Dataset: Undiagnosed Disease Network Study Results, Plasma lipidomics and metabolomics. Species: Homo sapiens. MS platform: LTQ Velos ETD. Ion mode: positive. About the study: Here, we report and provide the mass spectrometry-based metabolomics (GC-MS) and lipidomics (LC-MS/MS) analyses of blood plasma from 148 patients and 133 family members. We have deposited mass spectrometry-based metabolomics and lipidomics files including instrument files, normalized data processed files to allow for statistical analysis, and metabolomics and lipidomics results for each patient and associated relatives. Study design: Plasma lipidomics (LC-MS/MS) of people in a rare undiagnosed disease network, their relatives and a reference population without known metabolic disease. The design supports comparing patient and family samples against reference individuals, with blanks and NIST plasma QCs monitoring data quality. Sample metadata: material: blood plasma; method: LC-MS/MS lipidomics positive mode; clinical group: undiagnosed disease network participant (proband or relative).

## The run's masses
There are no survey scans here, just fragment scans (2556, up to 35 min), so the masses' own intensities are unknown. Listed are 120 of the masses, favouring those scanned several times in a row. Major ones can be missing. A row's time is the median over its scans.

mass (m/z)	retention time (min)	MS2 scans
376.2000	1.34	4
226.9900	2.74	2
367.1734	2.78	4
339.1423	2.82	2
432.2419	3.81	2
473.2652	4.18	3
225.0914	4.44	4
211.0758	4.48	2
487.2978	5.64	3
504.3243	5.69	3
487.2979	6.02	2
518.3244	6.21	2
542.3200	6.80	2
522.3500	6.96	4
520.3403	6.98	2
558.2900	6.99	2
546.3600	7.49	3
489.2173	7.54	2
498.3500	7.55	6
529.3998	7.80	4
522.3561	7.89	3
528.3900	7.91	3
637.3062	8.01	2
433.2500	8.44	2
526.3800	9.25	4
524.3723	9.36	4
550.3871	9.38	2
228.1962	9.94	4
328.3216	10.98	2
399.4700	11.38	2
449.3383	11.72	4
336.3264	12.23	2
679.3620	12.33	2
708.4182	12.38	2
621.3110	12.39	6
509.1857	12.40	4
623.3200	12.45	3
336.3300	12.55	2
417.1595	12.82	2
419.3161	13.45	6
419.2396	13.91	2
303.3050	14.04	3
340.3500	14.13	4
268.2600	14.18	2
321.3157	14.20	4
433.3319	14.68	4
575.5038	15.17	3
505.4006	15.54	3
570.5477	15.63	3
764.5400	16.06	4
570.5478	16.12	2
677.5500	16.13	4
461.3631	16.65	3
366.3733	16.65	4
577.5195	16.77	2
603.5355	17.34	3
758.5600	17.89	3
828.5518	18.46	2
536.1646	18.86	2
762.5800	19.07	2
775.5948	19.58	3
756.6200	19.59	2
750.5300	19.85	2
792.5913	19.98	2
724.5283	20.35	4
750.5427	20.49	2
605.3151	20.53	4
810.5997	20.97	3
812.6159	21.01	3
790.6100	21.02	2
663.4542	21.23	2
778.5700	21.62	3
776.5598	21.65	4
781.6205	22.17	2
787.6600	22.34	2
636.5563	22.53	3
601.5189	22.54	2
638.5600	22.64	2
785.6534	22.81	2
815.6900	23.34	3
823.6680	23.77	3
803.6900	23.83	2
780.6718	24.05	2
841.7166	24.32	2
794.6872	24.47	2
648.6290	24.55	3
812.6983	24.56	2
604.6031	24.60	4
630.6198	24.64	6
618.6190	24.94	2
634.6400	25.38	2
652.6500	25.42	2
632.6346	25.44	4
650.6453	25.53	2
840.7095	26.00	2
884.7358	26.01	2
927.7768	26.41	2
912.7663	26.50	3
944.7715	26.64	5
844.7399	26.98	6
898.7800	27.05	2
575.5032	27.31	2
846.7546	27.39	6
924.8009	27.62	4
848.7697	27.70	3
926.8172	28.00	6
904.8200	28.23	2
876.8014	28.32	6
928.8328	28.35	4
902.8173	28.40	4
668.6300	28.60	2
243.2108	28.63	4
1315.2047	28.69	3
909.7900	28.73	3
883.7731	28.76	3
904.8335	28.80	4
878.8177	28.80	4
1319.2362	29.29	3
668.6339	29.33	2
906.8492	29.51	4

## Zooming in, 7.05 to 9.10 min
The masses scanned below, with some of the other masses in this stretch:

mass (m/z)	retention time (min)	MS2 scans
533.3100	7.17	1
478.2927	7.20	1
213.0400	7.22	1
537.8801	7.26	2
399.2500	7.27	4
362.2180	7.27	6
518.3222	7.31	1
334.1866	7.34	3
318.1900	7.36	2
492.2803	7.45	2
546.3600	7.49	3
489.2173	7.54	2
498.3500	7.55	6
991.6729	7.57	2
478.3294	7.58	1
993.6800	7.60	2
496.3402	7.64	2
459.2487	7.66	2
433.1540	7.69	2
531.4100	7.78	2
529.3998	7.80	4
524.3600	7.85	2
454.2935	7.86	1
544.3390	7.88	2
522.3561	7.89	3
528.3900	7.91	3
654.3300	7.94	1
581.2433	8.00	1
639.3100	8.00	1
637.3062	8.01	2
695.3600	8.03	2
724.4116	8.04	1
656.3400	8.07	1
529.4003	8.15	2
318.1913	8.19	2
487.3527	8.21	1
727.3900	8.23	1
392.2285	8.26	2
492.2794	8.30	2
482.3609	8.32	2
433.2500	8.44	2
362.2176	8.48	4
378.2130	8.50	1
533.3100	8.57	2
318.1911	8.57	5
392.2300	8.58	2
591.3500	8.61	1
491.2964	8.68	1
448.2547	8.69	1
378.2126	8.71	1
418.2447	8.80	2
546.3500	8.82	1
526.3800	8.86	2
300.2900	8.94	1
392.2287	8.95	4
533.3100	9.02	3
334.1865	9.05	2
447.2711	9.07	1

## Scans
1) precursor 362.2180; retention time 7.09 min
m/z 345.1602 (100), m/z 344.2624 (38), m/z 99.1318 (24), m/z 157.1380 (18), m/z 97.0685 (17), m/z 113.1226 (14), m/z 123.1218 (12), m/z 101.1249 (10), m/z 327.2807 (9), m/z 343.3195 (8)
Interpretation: Ion formula C17H32NO7+; adduct and structure open. This scan alone may not settle the call.

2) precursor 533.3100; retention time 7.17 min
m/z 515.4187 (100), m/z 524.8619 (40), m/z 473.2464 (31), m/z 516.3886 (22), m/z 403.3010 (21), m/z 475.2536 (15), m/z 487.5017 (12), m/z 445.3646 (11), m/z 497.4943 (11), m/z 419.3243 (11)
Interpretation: Best ion formula, uncertain: C30H45O8+. This scan alone may not settle the call.

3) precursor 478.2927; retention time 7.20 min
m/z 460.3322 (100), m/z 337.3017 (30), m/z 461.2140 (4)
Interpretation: Ion formula C23H45NO7P+; adduct and structure open. This scan alone may not settle the call. Much of the strong signal is not assigned to this ion.

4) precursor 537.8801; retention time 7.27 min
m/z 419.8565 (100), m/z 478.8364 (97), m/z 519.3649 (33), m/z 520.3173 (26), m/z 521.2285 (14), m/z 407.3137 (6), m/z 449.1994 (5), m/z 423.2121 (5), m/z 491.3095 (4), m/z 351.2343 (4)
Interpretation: Likely inorganic or metal-containing ion. This scan alone may not settle the call. Confidence 0.75.

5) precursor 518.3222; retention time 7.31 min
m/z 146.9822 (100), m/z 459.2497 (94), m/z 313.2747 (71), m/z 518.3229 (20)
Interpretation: A weak lead: LPC 16:0, C24H50NO7P, [M+Na]+. Confidence 0.64.
Assigned peaks:
- m/z 518.3229 precursor
- m/z 459.2497 C21H41NaO7P+ (loss of C3H9N)
- m/z 313.2747 C19H37O3+
- m/z 146.9822 C2H5NaO4P+

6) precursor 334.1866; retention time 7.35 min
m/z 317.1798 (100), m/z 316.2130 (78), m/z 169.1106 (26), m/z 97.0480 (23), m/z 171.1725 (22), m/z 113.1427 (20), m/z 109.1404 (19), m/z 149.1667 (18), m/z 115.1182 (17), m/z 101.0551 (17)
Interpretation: Best ion formula, uncertain: C15H28NO7+. This scan alone may not settle the call.

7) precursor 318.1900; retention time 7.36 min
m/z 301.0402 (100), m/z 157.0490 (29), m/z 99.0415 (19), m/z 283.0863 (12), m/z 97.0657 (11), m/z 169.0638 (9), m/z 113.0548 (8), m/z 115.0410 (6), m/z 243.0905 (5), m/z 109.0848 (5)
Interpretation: Ion formula C15H28NO6+; adduct and structure open. This scan alone may not settle the call.

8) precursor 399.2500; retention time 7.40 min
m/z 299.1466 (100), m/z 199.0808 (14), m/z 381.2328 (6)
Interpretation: Ion formula C18H40O7P+; adduct and structure open. This scan alone may not settle the call. Much of the strong signal is not assigned to this ion.

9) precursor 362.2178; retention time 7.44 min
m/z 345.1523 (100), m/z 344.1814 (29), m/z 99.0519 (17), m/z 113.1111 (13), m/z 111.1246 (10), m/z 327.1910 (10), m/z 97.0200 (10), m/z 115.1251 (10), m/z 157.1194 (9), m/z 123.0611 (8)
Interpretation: Ion formula C17H32NO7+; adduct and structure open. This scan alone may not settle the call.

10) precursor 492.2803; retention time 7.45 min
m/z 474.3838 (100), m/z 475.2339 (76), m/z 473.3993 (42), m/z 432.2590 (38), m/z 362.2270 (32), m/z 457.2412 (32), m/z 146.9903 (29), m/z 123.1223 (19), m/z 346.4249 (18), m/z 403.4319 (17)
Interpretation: Ion formula C23H42NO10+; adduct and structure open. This scan alone may not settle the call.

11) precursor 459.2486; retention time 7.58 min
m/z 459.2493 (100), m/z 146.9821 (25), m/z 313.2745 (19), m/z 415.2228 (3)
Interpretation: Tentatively C=COP(=O)(O)OCC(O)COC(=O)CCCCCCCCCCCCCCC or a related isomer (C21H41O7P, [M+Na]+). Confidence 0.51. Class: Glycerophospholipids.
Ranked candidates for C21H41O7P [M+Na]+:
- C=COP(=O)(O)OCC(O)COC(=O)CCCCCCCCCCCCCCC 25%
- CCCCCCCCCCCCCCCC(=O)OCC(O)COP1(=O)OCCO1 (in silico) 10%
- not listed 65%
Assigned peaks:
- m/z 459.2493 precursor
- m/z 313.2745 C19H37O3+
- m/z 146.9821 C2H5NaO4P+

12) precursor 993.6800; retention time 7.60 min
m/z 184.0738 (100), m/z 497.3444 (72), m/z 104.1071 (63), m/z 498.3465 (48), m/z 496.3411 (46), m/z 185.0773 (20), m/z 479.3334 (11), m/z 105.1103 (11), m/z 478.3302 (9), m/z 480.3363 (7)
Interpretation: Best ion formula, uncertain: C48H101N2O14P2+. The selected precursor is its M+2 isotope peak. Confidence 0.76.

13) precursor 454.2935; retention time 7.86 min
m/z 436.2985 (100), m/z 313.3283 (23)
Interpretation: Best ion formula, uncertain: C21H45NO7P+. Much of the strong signal is not assigned to this ion.

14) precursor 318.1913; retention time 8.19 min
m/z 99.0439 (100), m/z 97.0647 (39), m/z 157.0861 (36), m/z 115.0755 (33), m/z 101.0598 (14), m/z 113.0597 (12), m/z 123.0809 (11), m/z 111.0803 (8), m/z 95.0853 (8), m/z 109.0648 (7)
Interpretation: C15H28NO6+; most likely C15H24O6 as [M+NH4]+. No structure assigned. Confidence 0.88.
Ranked candidates for C15H24O6 [M+NH4]+:
- CC=COC1C(C2COC(C)(C)O2)OC2OC(C)(C)OC21 11%
- not listed 89%
Assigned peaks:
- m/z 157.0861 C8H13O3+
- m/z 123.0809 C8H11O+
- m/z 115.0755 C6H11O2+
- m/z 113.0597 C6H9O2+
- m/z 111.0803 C7H11O+
- m/z 109.0648 C7H9O+
- m/z 101.0598 C5H9O2+
- m/z 99.0439 C5H7O2+
- m/z 97.0647 C6H9O+
- m/z 95.0853 C7H11+

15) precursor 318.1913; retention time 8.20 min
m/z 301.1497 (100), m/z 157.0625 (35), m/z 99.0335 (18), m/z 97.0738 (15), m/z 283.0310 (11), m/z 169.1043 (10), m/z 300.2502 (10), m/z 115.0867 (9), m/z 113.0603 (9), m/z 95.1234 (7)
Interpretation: Ion formula C15H28NO6+; adduct and structure open. This scan alone may not settle the call.

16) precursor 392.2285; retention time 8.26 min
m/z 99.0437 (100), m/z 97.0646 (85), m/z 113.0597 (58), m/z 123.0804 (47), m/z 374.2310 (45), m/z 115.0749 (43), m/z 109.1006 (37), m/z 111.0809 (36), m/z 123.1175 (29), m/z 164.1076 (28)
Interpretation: Best ion formula, uncertain: C18H34NO8+. This scan alone may not settle the call. Confidence 0.71.
Assigned peaks:
- m/z 164.1076 C10H14NO+
- m/z 123.1175 C9H15+
- m/z 123.0804 C8H11O+
- m/z 115.0749 C6H11O2+
- m/z 113.0597 C6H9O2+
- m/z 111.0809 C7H11O+
- m/z 109.1006 C8H13+
- m/z 99.0437 C5H7O2+
- m/z 97.0646 C6H9O+

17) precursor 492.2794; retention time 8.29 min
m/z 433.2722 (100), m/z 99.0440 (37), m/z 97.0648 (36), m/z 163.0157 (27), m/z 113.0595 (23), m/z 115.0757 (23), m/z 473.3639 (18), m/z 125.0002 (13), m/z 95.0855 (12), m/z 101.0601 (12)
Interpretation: Fragments with one fitting formula: 115.0757 C6H11O2+, 101.0601 C5H9O2+, 95.0855 C7H11+.

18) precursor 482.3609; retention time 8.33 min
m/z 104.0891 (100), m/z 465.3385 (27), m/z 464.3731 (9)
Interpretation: Best ion formula, uncertain: C24H53NO6P+. This scan alone may not settle the call.

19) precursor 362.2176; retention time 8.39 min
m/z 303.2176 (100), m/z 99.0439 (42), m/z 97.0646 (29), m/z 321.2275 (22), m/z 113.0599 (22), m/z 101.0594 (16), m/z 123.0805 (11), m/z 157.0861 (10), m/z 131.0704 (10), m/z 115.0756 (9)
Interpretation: C17H32NO7+; most likely C17H28O7 as [M+NH4]+. No structure assigned. This scan alone may not settle the call. Confidence 0.74.
Assigned peaks:
- m/z 303.2176 C16H31O5+ (loss of CHNO2)
- m/z 157.0861 C8H13O3+
- m/z 131.0704 C6H11O3+
- m/z 123.0805 C8H11O+
- m/z 115.0756 C6H11O2+
- m/z 113.0599 C6H9O2+
- m/z 101.0594 C5H9O2+
- m/z 99.0439 C5H7O2+
- m/z 97.0646 C6H9O+

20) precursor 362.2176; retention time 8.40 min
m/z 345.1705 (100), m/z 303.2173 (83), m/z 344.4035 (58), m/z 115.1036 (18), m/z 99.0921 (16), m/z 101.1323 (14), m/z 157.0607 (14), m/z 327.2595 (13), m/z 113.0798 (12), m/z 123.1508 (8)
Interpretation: Best ion formula, uncertain: C17H32NO7+. This scan alone may not settle the call.

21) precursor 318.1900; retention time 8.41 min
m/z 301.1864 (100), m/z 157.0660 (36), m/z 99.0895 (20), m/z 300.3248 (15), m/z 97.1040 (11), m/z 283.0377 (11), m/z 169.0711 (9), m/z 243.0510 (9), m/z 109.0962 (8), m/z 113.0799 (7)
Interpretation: Best ion formula, uncertain: C15H28NO6+. This scan alone may not settle the call.

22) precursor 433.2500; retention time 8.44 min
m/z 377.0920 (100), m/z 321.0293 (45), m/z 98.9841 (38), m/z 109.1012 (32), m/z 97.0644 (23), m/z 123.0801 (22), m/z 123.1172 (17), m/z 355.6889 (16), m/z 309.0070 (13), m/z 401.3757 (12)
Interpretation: Fragments with one fitting formula: 123.1172 C9H15+, 109.1012 C8H13+.

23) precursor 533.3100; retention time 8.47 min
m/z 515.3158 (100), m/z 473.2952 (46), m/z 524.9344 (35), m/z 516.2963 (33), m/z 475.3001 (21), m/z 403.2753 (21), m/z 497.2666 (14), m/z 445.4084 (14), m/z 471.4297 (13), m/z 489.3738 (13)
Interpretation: Best ion formula, uncertain: C28H46NaO8+. This scan alone may not settle the call.

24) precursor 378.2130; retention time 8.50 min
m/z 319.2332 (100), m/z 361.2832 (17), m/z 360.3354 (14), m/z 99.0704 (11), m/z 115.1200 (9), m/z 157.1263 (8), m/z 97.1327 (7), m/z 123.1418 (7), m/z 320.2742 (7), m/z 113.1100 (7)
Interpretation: Best ion formula, uncertain: C17H32NO8+. This scan alone may not settle the call. Much of the strong signal is not assigned to this ion.

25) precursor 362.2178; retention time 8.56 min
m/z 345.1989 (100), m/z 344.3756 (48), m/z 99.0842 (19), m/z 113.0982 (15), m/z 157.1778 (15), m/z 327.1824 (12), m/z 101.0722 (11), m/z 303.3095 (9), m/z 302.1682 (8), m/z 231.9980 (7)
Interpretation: Best ion formula, uncertain: C17H32NO7+. This scan alone may not settle the call.

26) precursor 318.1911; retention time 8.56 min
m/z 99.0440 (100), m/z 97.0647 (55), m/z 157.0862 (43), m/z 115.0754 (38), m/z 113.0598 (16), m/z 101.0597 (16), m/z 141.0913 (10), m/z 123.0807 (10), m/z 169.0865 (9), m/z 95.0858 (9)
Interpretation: C15H28NO6+; most likely C15H24O6 as [M+NH4]+. No structure assigned. Confidence 0.87.
Ranked candidates for C15H24O6 [M+NH4]+:
- CC=COC1C(C2COC(C)(C)O2)OC2OC(C)(C)OC21 11%
- not listed 89%
Assigned peaks:
- m/z 169.0865 C9H13O3+
- m/z 157.0862 C8H13O3+
- m/z 141.0913 C8H13O2+
- m/z 123.0807 C8H11O+
- m/z 115.0754 C6H11O2+
- m/z 113.0598 C6H9O2+
- m/z 101.0597 C5H9O2+
- m/z 99.0440 C5H7O2+
- m/z 97.0647 C6H9O+
- m/z 95.0858 C7H11+

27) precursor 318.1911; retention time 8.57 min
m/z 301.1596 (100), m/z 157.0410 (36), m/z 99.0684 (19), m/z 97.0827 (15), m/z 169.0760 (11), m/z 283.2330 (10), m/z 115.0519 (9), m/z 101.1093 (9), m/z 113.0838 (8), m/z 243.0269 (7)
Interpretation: Best ion formula, uncertain: C15H28NO6+. This scan alone may not settle the call. Much of the strong signal is not assigned to this ion.

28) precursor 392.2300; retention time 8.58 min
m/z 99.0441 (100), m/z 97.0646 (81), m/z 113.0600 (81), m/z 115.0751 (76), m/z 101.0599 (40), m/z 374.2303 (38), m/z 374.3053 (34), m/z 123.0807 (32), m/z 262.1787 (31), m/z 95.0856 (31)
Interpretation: Best ion formula, uncertain: C18H34NO8+. This scan alone may not settle the call. Confidence 0.63.
Assigned peaks:
- m/z 123.0807 C8H11O+
- m/z 115.0751 C6H11O2+
- m/z 113.0600 C6H9O2+
- m/z 101.0599 C5H9O2+
- m/z 99.0441 C5H7O2+
- m/z 97.0646 C6H9O+
- m/z 95.0856 C7H11+

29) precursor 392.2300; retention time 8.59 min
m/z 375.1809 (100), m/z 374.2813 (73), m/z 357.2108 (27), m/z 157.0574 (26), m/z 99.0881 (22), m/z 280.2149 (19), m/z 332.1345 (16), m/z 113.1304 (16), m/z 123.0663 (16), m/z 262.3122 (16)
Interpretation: Unknown.

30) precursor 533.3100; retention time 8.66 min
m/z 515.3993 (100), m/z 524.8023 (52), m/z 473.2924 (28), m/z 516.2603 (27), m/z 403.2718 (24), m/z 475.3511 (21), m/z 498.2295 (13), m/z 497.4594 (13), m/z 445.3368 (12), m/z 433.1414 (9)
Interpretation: Best ion formula, uncertain: C28H46NaO8+. This scan alone may not settle the call.

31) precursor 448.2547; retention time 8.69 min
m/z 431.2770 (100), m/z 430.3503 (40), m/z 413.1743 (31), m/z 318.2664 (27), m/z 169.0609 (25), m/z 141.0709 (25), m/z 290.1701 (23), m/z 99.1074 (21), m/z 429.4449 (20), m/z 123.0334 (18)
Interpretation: Fragments with one fitting formula: 169.0609 C7H9N2O3+, 141.0709 C11H9+.

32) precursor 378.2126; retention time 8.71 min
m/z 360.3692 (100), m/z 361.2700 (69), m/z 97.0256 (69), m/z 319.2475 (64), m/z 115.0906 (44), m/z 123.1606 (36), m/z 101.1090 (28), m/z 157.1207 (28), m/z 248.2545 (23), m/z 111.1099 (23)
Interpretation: Best ion formula, uncertain: C17H32NO8+. This scan alone may not settle the call.

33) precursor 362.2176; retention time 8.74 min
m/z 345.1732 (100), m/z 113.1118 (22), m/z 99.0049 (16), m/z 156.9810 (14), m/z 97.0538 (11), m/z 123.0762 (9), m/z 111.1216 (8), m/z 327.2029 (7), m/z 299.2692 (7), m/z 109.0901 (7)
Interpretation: Best ion formula, uncertain: C17H32NO7+. This scan alone may not settle the call.

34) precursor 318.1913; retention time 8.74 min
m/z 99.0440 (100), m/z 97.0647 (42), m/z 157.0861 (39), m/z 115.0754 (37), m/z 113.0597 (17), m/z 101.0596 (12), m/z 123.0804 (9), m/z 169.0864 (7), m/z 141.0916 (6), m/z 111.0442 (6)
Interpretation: C15H28NO6+; most likely C15H24O6 as [M+NH4]+. No structure assigned. Confidence 0.87.
Ranked candidates for C15H24O6 [M+NH4]+:
- CC=COC1C(C2COC(C)(C)O2)OC2OC(C)(C)OC21 11%
- not listed 89%
Assigned peaks:
- m/z 169.0864 C9H13O3+
- m/z 157.0861 C8H13O3+
- m/z 141.0916 C8H13O2+
- m/z 123.0804 C8H11O+
- m/z 115.0754 C6H11O2+
- m/z 113.0597 C6H9O2+
- m/z 111.0442 C6H7O2+
- m/z 101.0596 C5H9O2+
- m/z 99.0440 C5H7O2+
- m/z 97.0647 C6H9O+

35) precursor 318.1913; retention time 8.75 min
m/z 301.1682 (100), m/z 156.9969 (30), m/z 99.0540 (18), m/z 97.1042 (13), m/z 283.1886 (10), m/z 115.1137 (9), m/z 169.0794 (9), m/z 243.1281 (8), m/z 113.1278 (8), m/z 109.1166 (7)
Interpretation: Best ion formula, uncertain: C15H28NO6+. This scan alone may not settle the call.

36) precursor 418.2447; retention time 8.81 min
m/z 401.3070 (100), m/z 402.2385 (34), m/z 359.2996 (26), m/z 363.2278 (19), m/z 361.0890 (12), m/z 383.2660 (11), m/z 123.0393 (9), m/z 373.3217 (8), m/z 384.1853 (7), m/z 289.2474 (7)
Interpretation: Best ion formula, uncertain: C20H36NO8+. This scan alone may not settle the call. Much of the strong signal is not assigned to this ion.

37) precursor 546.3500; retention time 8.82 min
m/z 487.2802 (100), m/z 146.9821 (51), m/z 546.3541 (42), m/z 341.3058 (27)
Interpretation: A weak lead: LPC 18:0, C26H54NO7P, [M+Na]+. Confidence 0.57.
Assigned peaks:
- m/z 546.3541 precursor
- m/z 487.2802 C23H45NaO7P+ (loss of C3H9N)
- m/z 341.3058 C21H41O3+
- m/z 146.9821 C2H5NaO4P+

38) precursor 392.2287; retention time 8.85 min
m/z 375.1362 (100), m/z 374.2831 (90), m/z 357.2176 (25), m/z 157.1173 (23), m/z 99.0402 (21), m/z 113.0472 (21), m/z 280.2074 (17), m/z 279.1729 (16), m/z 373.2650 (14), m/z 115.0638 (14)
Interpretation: Best ion formula, uncertain: C18H34NO8+. This scan alone may not settle the call.

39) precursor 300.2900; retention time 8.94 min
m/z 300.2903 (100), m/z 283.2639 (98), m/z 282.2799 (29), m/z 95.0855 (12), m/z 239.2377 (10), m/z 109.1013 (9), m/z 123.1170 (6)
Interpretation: Likely Palmitoylethanolamide, CCCCCCCCCCCCCCCC(=O)NCCO or a close isomer (C18H37NO2, [M+H]+). Confidence 0.74. Class: Organonitrogen compounds.
Assigned peaks:
- m/z 300.2903 precursor
- m/z 283.2639 C18H35O2+ (loss of NH3)
- m/z 282.2799 C18H36NO+ (loss of H2O)
- m/z 239.2377 C16H31O+ (loss of C2H7NO)
- m/z 123.1170 C9H15+
- m/z 109.1013 C8H13+
- m/z 95.0855 C7H11+

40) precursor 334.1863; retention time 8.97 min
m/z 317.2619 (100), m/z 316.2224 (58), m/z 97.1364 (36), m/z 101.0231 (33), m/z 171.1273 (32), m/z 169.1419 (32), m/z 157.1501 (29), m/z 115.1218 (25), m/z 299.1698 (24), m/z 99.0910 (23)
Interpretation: Fragments with one fitting formula: 101.0231 C4H5O3+, 99.0910 C5H11N2+.

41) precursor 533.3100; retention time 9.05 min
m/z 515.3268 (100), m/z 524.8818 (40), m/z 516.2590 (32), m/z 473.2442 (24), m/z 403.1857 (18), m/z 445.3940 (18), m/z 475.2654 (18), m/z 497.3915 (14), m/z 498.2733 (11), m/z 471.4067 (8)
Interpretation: Best ion formula, uncertain: C30H45O8+. This scan alone may not settle the call.

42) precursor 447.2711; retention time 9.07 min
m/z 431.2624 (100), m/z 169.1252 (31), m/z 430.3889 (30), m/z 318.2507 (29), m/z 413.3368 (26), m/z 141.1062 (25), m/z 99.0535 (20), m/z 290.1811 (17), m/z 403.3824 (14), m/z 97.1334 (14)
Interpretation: No annotation.

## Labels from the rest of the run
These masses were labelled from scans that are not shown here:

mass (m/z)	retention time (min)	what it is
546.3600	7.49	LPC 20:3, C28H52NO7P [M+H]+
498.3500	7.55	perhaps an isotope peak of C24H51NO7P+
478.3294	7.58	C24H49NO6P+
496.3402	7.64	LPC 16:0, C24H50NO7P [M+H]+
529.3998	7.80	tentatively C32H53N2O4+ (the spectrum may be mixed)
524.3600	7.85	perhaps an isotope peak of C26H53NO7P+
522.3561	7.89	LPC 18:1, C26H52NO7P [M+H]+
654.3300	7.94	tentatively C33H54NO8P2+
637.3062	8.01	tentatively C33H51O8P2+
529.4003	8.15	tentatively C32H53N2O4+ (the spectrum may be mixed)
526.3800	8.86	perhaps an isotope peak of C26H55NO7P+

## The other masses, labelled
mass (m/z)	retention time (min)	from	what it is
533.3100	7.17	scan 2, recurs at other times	tentatively C30H45O8+ (perhaps background, or a peak's tail)
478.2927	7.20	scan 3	probably C23H45NO7P+ (the spectrum may be mixed)
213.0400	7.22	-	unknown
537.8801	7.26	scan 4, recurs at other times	probably an inorganic or metal-containing ion (perhaps background, or a peak's tail)
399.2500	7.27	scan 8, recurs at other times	probably C18H40O7P+ (the spectrum may be mixed) (perhaps background, or a peak's tail)
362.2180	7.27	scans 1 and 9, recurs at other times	probably C17H32NO7+ (perhaps background, or a peak's tail)
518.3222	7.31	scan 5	tentatively LPC 16:0, C24H50NO7P [M+Na]+
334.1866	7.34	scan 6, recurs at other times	tentatively C15H28NO7+ (perhaps background, or a peak's tail)
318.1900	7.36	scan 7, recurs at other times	probably C15H28NO6+ (perhaps background, or a peak's tail)
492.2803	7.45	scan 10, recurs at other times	probably C23H42NO10+ (perhaps background, or a peak's tail)
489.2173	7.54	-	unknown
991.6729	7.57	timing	probably [2M+H]+ of the molecule that gives 496.3402 (LPC 16:0)
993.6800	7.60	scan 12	perhaps an isotope peak of C48H101N2O14P2+
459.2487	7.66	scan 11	tentatively C=COP(=O)(O)OCC(O)COC(=O)CCCCCCCCCCCCCCC or an isomer, C21H41O7P [M+Na]+
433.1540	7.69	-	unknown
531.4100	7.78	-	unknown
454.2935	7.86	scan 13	tentatively C21H45NO7P+ (the spectrum may be mixed)
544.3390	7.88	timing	probably [M+Na]+ of the molecule that gives 522.3561 (LPC 18:1)
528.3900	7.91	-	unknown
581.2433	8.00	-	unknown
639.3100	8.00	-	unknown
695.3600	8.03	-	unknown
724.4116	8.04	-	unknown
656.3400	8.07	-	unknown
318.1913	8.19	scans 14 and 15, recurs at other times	probably C15H24O6 [M+NH4]+ (perhaps background, or a peak's tail)
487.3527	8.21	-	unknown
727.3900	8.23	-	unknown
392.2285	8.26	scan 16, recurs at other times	tentatively C18H34NO8+ (perhaps background, or a peak's tail)
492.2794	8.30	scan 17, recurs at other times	unknown (perhaps background, or a peak's tail)
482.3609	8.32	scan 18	tentatively C24H53NO6P+
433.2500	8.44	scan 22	unknown
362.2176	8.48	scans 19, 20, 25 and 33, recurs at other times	probably C17H28O7 [M+NH4]+ (perhaps background, or a peak's tail)
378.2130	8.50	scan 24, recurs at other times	tentatively C17H32NO8+ (the spectrum may be mixed) (perhaps background, or a peak's tail)
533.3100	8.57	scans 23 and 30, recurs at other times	tentatively C28H46NaO8+ (perhaps background, or a peak's tail)
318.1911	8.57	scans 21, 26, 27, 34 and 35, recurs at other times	probably C15H24O6 [M+NH4]+ (perhaps background, or a peak's tail)
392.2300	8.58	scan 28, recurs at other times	tentatively C18H34NO8+ (perhaps background, or a peak's tail)
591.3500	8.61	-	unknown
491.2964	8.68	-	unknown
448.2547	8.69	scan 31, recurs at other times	unknown (perhaps background, or a peak's tail)
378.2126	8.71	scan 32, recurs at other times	tentatively C17H32NO8+ (perhaps background, or a peak's tail)
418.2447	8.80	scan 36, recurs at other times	tentatively C20H36NO8+ (the spectrum may be mixed) (perhaps background, or a peak's tail)
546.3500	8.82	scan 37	tentatively LPC 18:0, C26H54NO7P [M+Na]+
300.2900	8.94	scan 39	likely Palmitoylethanolamide or an isomer, C18H37NO2 [M+H]+
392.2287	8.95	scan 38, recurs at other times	tentatively C18H34NO8+ (perhaps background, or a peak's tail)
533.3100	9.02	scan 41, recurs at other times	tentatively C30H45O8+ (perhaps background, or a peak's tail)
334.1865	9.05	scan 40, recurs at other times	unknown (perhaps background, or a peak's tail)
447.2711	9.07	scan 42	unknown

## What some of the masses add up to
- At 7.64 min, 2 masses probably come from one molecule, LPC 16:0 (C24H50NO7P): 496.3402 [M+H]+ and 991.6729 [2M+H]+.
- At 7.89 min, 2 masses probably come from one molecule, LPC 18:1 (C26H52NO7P): 522.3561 [M+H]+ and 544.3390 [M+Na]+.